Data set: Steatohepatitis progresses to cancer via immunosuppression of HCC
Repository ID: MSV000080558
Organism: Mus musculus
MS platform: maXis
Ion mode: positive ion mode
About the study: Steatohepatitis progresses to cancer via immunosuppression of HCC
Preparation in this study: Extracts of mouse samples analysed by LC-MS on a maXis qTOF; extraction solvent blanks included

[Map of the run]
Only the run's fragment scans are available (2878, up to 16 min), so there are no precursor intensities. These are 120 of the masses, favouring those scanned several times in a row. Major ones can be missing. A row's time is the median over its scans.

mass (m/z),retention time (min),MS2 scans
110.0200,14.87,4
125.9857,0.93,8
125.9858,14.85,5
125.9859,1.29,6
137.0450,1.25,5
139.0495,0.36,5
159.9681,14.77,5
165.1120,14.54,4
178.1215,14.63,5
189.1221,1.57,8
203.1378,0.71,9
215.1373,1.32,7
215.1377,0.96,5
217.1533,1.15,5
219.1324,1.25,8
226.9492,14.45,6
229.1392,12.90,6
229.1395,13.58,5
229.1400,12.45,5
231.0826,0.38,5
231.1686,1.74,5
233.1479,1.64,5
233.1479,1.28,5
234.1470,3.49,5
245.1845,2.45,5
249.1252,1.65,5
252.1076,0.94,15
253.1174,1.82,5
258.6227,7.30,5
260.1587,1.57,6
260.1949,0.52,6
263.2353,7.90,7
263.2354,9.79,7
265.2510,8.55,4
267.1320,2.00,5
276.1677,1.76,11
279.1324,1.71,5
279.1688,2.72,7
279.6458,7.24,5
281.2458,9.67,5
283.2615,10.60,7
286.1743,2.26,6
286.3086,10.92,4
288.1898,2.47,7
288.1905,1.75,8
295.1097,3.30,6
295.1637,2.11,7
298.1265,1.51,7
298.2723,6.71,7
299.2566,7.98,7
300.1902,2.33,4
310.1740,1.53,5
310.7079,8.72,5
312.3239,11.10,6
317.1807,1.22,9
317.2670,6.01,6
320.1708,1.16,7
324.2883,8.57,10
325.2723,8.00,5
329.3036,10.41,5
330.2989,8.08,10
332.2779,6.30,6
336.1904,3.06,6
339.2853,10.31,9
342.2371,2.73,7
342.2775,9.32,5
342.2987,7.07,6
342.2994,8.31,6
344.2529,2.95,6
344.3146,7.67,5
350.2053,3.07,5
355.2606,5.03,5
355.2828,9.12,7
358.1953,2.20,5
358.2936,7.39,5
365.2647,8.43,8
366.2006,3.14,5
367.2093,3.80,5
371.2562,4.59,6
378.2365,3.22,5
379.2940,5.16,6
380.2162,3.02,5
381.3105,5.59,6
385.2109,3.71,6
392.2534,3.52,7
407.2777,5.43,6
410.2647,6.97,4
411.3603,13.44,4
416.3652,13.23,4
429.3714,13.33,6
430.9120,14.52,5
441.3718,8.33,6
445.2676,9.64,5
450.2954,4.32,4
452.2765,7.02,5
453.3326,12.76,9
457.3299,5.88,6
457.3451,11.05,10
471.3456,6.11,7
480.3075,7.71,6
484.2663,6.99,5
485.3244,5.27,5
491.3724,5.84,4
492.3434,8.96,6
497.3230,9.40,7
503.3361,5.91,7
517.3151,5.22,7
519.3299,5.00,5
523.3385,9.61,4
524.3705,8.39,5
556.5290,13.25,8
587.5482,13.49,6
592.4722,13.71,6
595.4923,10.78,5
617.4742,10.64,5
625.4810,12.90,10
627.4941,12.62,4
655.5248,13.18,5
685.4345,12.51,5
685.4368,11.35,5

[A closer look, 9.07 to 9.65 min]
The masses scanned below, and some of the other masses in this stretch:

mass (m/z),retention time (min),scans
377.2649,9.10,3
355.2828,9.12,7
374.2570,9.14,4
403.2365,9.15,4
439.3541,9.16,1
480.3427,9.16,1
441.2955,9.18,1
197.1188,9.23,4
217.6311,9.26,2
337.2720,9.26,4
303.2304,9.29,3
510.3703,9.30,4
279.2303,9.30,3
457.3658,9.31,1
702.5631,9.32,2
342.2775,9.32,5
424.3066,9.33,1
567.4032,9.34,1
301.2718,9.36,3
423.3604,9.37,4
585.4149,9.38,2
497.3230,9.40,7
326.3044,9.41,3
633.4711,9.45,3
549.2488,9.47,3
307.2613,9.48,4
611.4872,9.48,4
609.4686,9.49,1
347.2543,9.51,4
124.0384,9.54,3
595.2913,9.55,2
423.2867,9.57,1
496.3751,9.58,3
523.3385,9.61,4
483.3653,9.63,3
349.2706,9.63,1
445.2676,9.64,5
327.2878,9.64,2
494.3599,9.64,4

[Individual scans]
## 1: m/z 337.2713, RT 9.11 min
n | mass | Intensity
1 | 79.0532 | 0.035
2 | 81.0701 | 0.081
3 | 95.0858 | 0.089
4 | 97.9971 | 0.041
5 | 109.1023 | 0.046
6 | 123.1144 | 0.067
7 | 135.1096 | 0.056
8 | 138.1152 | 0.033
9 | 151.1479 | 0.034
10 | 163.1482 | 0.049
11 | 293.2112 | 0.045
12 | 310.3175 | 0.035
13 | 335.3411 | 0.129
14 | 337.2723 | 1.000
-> Best ion formula, uncertain: C21H37O3+.

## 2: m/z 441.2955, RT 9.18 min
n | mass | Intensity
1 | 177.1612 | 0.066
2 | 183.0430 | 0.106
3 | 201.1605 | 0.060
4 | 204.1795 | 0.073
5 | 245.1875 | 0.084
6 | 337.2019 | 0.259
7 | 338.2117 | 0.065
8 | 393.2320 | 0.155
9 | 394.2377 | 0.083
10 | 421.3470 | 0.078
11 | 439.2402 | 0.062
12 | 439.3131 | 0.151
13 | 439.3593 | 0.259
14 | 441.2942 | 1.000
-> No confident match or formula.

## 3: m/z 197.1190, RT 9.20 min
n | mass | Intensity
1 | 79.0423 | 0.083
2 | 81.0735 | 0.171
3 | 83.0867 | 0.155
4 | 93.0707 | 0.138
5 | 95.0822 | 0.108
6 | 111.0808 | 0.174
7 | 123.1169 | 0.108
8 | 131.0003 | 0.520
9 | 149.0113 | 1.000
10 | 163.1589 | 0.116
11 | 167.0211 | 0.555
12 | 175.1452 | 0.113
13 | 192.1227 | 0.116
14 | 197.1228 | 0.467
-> Fragments with one fitting formula: 123.1169 C9H15+, 111.0808 C7H11O+, 93.0707 C7H9+.

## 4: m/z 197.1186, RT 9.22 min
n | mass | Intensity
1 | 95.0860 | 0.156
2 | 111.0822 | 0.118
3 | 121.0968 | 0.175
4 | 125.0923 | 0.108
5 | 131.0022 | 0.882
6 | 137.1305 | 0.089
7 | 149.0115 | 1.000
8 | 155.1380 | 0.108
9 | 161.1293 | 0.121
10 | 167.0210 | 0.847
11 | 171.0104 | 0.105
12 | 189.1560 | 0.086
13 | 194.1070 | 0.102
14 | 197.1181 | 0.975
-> Fragments with one fitting formula: 95.0860 C7H11+.

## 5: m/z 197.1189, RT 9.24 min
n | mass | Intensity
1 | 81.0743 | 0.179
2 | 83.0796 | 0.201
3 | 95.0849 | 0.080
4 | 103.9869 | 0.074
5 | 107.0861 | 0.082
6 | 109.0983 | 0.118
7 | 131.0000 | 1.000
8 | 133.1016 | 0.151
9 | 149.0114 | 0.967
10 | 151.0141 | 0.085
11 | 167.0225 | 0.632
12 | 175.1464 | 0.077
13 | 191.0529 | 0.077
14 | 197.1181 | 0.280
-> Fragments with one fitting formula: 133.1016 C10H13+, 107.0861 C8H11+.

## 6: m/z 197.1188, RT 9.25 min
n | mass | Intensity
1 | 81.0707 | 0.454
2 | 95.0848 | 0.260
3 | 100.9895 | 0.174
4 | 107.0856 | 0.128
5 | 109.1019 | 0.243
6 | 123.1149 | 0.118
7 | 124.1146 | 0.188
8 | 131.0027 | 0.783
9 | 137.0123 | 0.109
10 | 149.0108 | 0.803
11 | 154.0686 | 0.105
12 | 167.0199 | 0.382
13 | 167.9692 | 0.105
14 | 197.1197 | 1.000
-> Fragments with one fitting formula: 109.1019 C8H13+, 107.0856 C8H11+, 81.0707 C6H9+.

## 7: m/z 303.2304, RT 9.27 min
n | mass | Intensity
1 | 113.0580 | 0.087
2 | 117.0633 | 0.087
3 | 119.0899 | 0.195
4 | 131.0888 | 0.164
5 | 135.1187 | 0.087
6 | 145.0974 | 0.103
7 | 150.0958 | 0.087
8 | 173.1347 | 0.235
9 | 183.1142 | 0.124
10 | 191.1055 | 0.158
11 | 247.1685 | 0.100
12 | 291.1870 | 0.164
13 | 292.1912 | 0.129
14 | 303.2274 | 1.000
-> Best ion formula, uncertain: C20H31O2+.

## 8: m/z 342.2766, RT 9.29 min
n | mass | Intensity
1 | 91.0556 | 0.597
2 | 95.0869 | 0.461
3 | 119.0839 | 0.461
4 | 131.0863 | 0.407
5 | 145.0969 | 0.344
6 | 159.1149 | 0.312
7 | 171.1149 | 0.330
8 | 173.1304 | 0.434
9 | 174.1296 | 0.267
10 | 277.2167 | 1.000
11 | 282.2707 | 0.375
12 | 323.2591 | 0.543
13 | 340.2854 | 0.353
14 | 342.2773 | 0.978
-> Best ion formula, uncertain: C23H36NO+. A better scan would help confirm this.

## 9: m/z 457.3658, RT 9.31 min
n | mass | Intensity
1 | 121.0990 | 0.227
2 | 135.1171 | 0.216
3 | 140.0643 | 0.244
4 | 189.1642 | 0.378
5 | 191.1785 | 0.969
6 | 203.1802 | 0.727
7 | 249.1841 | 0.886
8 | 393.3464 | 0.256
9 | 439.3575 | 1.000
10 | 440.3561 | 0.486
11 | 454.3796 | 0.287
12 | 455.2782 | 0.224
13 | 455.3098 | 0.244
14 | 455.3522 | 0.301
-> Composition C30H49O3+; not identified further.

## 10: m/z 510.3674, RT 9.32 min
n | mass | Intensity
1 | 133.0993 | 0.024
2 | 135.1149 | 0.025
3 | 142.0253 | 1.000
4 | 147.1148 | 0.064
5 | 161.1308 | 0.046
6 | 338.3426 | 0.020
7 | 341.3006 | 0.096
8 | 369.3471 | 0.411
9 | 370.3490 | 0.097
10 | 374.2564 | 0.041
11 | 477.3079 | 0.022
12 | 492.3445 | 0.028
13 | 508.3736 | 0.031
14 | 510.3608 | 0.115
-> [M+H]+ of C29H52NO4P; probably CC(C)CCCC(C)C1CCC2C3CC=C4CC(OP(=O)(O)OCCN)CCC4(C)C3CCC12C or a near isomer. (p = 0.76). Likely class: Steroids and steroid derivatives.
Ranked candidates for C29H52NO4P [M+H]+: CC(C)CCCC(C)C1CCC2C3CC=C4CC(OP(=O)(O)OCCN)CCC4(C)C3CCC12C, p=35%; not listed, p=65%
Fragment ions: m/z 142.0253 C2H9NO4P+; m/z 147.1148 C11H15+; m/z 161.1308 C12H17+; m/z 369.3471 C27H45+

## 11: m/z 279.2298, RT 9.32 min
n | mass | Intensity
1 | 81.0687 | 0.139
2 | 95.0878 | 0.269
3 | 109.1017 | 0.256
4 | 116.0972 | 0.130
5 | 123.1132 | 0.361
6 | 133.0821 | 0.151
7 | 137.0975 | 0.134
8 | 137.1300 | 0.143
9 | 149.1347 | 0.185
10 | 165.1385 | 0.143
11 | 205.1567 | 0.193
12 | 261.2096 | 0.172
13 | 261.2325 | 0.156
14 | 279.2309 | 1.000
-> Best ion formula, uncertain: C18H31O2+. Much of the strong signal is not assigned to this ion.

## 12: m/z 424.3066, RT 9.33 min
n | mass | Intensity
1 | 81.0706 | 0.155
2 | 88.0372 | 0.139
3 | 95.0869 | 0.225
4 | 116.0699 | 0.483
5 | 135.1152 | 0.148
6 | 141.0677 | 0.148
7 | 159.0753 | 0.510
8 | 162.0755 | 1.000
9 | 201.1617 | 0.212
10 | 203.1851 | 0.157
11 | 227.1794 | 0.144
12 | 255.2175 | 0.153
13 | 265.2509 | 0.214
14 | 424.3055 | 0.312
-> Fragments with one fitting formula: 116.0699 C5H10NO2+, 81.0706 C6H9+.

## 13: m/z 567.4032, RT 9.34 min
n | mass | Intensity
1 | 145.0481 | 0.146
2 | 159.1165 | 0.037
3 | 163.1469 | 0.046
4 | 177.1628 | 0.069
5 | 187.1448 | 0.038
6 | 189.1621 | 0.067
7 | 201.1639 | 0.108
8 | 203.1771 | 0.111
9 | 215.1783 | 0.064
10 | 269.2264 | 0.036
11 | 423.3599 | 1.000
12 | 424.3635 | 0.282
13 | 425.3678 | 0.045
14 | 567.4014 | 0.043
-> Best ion formula, uncertain: C36H55O5+. (p = 0.88).
Ranked candidates for C36H56O6 [M+H-H2O]+: CC1=C(O)C(=O)CC(OC2CC(C)(C)CC3C4=CCC5C6(C)CCC(O)C(C)(CO)C6CCC5(C)C4(C)CCC23C)O1, p=14%; not listed, p=86%
Fragment ions: m/z 145.0481 C6H9O4+; m/z 163.1469 C12H19+; m/z 177.1628 C13H21+; m/z 189.1621 C14H21+; m/z 201.1639 C15H21+; m/z 203.1771 C15H23+; m/z 215.1783 C16H23+; m/z 423.3599 C30H47O+; m/z 567.4014 C36H55O5+ precursor

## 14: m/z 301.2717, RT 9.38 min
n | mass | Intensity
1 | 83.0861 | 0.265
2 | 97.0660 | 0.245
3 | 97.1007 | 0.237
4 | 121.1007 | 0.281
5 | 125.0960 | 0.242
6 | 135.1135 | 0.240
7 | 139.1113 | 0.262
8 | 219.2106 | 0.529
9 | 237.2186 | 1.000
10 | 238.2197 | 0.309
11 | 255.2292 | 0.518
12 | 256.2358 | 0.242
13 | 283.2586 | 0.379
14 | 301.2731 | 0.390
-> C18H37O3+; most likely C18H36O3 as [M+H]+. No structure assigned. (p = 0.95). Likely class: Fatty Acyls.
Ranked candidates for C18H36O3 [M+H]+: ethyl 10-hydroxyhexadecanoate, CCCCCCC(O)CCCCCCCCC(=O)OCC, p=6%; ethyl 11-hydroxyhexadecanoate, CCCCCC(O)CCCCCCCCCC(=O)OCC, p=5%; ethyl 16-hydroxyhexadecanoate, CCOC(=O)CCCCCCCCCCCCCCCO, p=4%; not listed, p=85%
Fragment ions: m/z 83.0861 C6H11+; m/z 97.1007 C7H13+; m/z 121.1007 C9H13+; m/z 125.0960 C8H13O+; m/z 139.1113 C9H15O+; m/z 219.2106 C16H27+; m/z 237.2186 C16H29O+; m/z 255.2292 C16H31O2+ (C2H6O lost); m/z 301.2731 C18H37O3+ precursor

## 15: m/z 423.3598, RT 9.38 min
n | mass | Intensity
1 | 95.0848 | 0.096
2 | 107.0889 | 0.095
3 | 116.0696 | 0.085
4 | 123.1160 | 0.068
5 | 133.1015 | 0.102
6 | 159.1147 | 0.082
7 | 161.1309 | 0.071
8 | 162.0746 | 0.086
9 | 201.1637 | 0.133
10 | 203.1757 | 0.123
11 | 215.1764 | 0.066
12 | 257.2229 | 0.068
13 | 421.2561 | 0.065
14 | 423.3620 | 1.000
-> Fragments with one fitting formula: 133.1015 C10H13+, 123.1160 C9H15+, 116.0696 C5H10NO2+, 95.0848 C7H11+.

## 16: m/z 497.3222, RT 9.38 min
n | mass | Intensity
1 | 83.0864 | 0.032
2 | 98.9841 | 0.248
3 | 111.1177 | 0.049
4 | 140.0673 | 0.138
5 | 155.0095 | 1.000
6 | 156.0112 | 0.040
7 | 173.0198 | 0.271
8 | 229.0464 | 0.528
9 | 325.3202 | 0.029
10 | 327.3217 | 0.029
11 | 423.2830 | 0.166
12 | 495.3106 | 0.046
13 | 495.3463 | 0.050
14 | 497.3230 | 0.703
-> Likely the lipid LPG O-18:1 (C24H49O8P, [M+H]+). (p = 0.88).
Fragment ions: m/z 98.9841 H4O4P+; m/z 155.0095 C3H8O5P+; m/z 173.0198 C3H10O6P+; m/z 423.2830 C21H44O6P+ (C3H6O2 lost); m/z 497.3230 C24H50O8P+ precursor

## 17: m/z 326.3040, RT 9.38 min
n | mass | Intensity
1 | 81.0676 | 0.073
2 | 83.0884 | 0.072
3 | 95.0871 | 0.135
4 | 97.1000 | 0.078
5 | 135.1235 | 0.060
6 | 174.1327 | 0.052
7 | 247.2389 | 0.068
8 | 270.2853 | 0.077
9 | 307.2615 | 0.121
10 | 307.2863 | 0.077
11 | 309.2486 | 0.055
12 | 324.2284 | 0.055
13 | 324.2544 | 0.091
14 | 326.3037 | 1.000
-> Composition C20H40NO2+; not identified further.

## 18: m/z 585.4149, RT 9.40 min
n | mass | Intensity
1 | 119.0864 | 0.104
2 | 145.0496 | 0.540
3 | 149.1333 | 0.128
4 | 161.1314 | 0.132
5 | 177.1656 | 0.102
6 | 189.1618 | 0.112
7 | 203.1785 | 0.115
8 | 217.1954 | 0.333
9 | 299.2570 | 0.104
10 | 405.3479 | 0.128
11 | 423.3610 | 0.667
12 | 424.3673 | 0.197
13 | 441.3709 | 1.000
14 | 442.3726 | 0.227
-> Best ion formula, uncertain: C36H57O6+. (p = 0.86).
Fragment ions: m/z 145.0496 C6H9O4+; m/z 161.1314 C12H17+; m/z 189.1618 C14H21+; m/z 203.1785 C15H23+; m/z 217.1954 C16H25+; m/z 299.2570 C18H35O3+; m/z 405.3479 C30H45+; m/z 423.3610 C30H47O+; m/z 441.3709 C30H49O2+

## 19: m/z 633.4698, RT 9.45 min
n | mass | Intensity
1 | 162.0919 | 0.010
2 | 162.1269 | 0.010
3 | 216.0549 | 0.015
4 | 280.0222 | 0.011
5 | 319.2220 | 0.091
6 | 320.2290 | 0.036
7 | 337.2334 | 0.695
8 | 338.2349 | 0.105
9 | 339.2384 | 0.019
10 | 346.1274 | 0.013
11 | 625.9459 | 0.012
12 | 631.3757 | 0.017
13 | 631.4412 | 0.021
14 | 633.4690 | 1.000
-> Best ion formula, uncertain: C36H66NaO7+. (p = 0.71).
Ranked candidates for C36H66O7 [M+Na]+: CCCCCC=CCC(O)C(O)CCCCCCCC(=O)OC(CCCCCCCC(=O)O)C(O)CC=CCCCCC (in silico), p=6%; CCCCCC=CCC(O)C(O)CCCCCCCC(=O)OC(CC=CCCCCC)C(O)CCCCCCCC(=O)O (in silico), p=3%; CCCCCCC(O)CC=CCCCCCCC(O)C(=O)OC(CCCCCCC=CCC(O)CCCCCC)C(=O)O (in silico), p=3%; not listed, p=88%
Fragment ions: m/z 319.2220 C18H32NaO3+; m/z 633.4690 C36H66NaO7+ precursor

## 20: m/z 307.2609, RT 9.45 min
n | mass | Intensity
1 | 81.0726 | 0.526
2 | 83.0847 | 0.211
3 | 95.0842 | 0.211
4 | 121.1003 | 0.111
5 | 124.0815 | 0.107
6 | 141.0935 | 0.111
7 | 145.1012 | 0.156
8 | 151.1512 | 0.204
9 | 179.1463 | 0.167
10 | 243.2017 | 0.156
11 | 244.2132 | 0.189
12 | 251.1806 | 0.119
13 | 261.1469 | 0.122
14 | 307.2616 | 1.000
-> Best ion formula, uncertain: C20H35O2+.

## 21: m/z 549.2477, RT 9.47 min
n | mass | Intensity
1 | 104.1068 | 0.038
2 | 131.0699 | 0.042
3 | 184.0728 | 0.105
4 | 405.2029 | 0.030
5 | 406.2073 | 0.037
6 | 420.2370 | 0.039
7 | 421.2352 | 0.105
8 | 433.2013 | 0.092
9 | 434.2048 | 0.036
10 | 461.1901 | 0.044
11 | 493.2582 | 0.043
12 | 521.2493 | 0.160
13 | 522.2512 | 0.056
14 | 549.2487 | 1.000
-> Neutral losses: CO to 521.2493. Fragments with one fitting formula: 104.1068 C5H14NO+. Commonly read as 104.1068 (choline), though other structures fit.

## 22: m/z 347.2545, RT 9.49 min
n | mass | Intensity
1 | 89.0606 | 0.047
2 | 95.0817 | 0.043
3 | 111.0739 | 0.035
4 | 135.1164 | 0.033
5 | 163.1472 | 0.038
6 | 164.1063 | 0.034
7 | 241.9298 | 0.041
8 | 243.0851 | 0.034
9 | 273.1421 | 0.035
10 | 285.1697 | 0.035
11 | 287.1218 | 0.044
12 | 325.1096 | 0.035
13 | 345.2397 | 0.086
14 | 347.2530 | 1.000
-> Best ion formula, uncertain: C22H35O3+. A better scan would help confirm this.

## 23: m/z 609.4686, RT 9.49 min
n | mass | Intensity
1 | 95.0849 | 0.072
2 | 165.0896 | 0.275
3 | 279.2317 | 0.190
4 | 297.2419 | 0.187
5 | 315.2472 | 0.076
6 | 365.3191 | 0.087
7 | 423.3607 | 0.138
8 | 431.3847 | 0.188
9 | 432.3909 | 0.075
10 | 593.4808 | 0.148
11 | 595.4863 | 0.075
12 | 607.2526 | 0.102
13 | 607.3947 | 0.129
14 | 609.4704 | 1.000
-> Fragments with one fitting formula: 95.0849 C7H11+.

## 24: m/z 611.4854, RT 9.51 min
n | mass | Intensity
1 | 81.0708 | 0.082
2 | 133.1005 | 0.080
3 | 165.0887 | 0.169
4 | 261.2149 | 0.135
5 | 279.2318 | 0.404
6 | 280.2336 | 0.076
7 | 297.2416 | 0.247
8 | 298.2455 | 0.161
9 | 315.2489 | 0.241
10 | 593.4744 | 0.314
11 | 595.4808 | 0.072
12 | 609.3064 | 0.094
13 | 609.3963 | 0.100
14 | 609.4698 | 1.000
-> Best ion formula, uncertain: C36H67O7+. A better scan would help confirm this. (p = 0.77).
Ranked candidates for C36H66O7 [M+H]+: CCCCCCCCCCCCC(O)C1CCC(C(O)CCC(O)CCCCCCCCC(O)CC2=CC(C)OC2=O)O1, p=7%; CCCCCCCCCCCOCC1CCC(O)C(OCCCCCCCCCCCCC(O)CC2=CC(C)OC2=O)O1, p=3%; not listed, p=90%
Fragment ions: m/z 133.1005 C10H13+; m/z 165.0887 C10H13O2+; m/z 279.2318 C18H31O2+; m/z 297.2416 C18H33O3+; m/z 315.2489 C18H35O4+; m/z 593.4744 C36H65O6+ (H2O lost)

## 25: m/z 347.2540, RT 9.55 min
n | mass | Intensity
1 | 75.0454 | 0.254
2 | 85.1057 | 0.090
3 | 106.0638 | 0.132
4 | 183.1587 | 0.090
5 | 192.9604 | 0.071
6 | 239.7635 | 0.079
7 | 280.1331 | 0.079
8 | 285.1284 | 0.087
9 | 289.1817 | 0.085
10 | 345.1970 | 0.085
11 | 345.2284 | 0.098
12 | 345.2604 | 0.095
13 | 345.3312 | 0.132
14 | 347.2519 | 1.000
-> No annotation.

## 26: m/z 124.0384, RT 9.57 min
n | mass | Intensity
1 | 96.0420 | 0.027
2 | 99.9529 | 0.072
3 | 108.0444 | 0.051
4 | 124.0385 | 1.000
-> Best ion formula, uncertain: C6H6NO2+.

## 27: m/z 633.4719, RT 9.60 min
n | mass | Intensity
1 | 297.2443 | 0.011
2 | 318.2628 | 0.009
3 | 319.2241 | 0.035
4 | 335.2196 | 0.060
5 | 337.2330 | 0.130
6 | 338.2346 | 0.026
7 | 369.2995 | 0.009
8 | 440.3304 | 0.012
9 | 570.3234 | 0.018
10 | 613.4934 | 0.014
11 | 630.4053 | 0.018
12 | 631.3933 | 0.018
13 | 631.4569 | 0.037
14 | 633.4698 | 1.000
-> Best ion formula, uncertain: C36H66NaO7+. This ion alone may not settle the call. (p = 0.55).
Fragment ions: m/z 369.2995 C22H41O4+; m/z 633.4698 C36H66NaO7+ precursor

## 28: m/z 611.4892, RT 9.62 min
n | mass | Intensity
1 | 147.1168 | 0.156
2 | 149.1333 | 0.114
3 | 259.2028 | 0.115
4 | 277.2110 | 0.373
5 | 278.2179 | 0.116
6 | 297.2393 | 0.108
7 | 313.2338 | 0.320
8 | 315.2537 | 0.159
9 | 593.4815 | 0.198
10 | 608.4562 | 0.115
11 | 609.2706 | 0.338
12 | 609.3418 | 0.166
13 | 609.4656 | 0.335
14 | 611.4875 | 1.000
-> Best ion formula, uncertain: C36H67O7+. A better scan would help confirm this.

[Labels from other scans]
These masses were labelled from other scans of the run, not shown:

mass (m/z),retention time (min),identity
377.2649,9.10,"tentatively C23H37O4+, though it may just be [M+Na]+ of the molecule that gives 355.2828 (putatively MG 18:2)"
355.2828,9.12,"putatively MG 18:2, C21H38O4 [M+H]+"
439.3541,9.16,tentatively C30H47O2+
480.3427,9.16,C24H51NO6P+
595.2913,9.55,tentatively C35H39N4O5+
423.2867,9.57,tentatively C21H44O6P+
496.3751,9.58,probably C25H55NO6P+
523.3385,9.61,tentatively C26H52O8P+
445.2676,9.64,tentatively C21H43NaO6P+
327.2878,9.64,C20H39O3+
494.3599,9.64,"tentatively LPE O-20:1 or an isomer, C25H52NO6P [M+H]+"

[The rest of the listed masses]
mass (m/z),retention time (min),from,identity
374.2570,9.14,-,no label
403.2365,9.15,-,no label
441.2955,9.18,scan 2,no label
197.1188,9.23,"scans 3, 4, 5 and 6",no label
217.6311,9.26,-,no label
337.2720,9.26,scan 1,tentatively C21H37O3+
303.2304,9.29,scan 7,tentatively C20H31O2+
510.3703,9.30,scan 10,"likely CC(C)CCCC(C)C1CCC2C3CC=C4CC(OP(=O)(O)OCCN)CCC4(C)C3CCC12C or an isomer, C29H52NO4P [M+H]+"
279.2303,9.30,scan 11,tentatively C18H31O2+ (the spectrum may be mixed)
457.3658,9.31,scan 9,probably C30H49O3+
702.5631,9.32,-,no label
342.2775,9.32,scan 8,tentatively C23H36NO+
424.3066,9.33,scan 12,no label
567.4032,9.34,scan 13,tentatively C36H55O5+
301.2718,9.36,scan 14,probably C18H36O3 [M+H]+
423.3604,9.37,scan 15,no label
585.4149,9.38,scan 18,tentatively C36H57O6+
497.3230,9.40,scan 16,"likely LPG O-18:1, C24H49O8P [M+H]+"
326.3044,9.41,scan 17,probably C20H40NO2+
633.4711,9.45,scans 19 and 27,tentatively C36H66NaO7+
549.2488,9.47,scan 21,no label
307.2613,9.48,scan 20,tentatively C20H35O2+
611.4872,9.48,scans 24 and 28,tentatively C36H67O7+
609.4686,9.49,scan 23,no label
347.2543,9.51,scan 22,tentatively C22H35O3+
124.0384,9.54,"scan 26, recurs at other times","tentatively C6H6NO2+ (perhaps background, or a peak's tail)"
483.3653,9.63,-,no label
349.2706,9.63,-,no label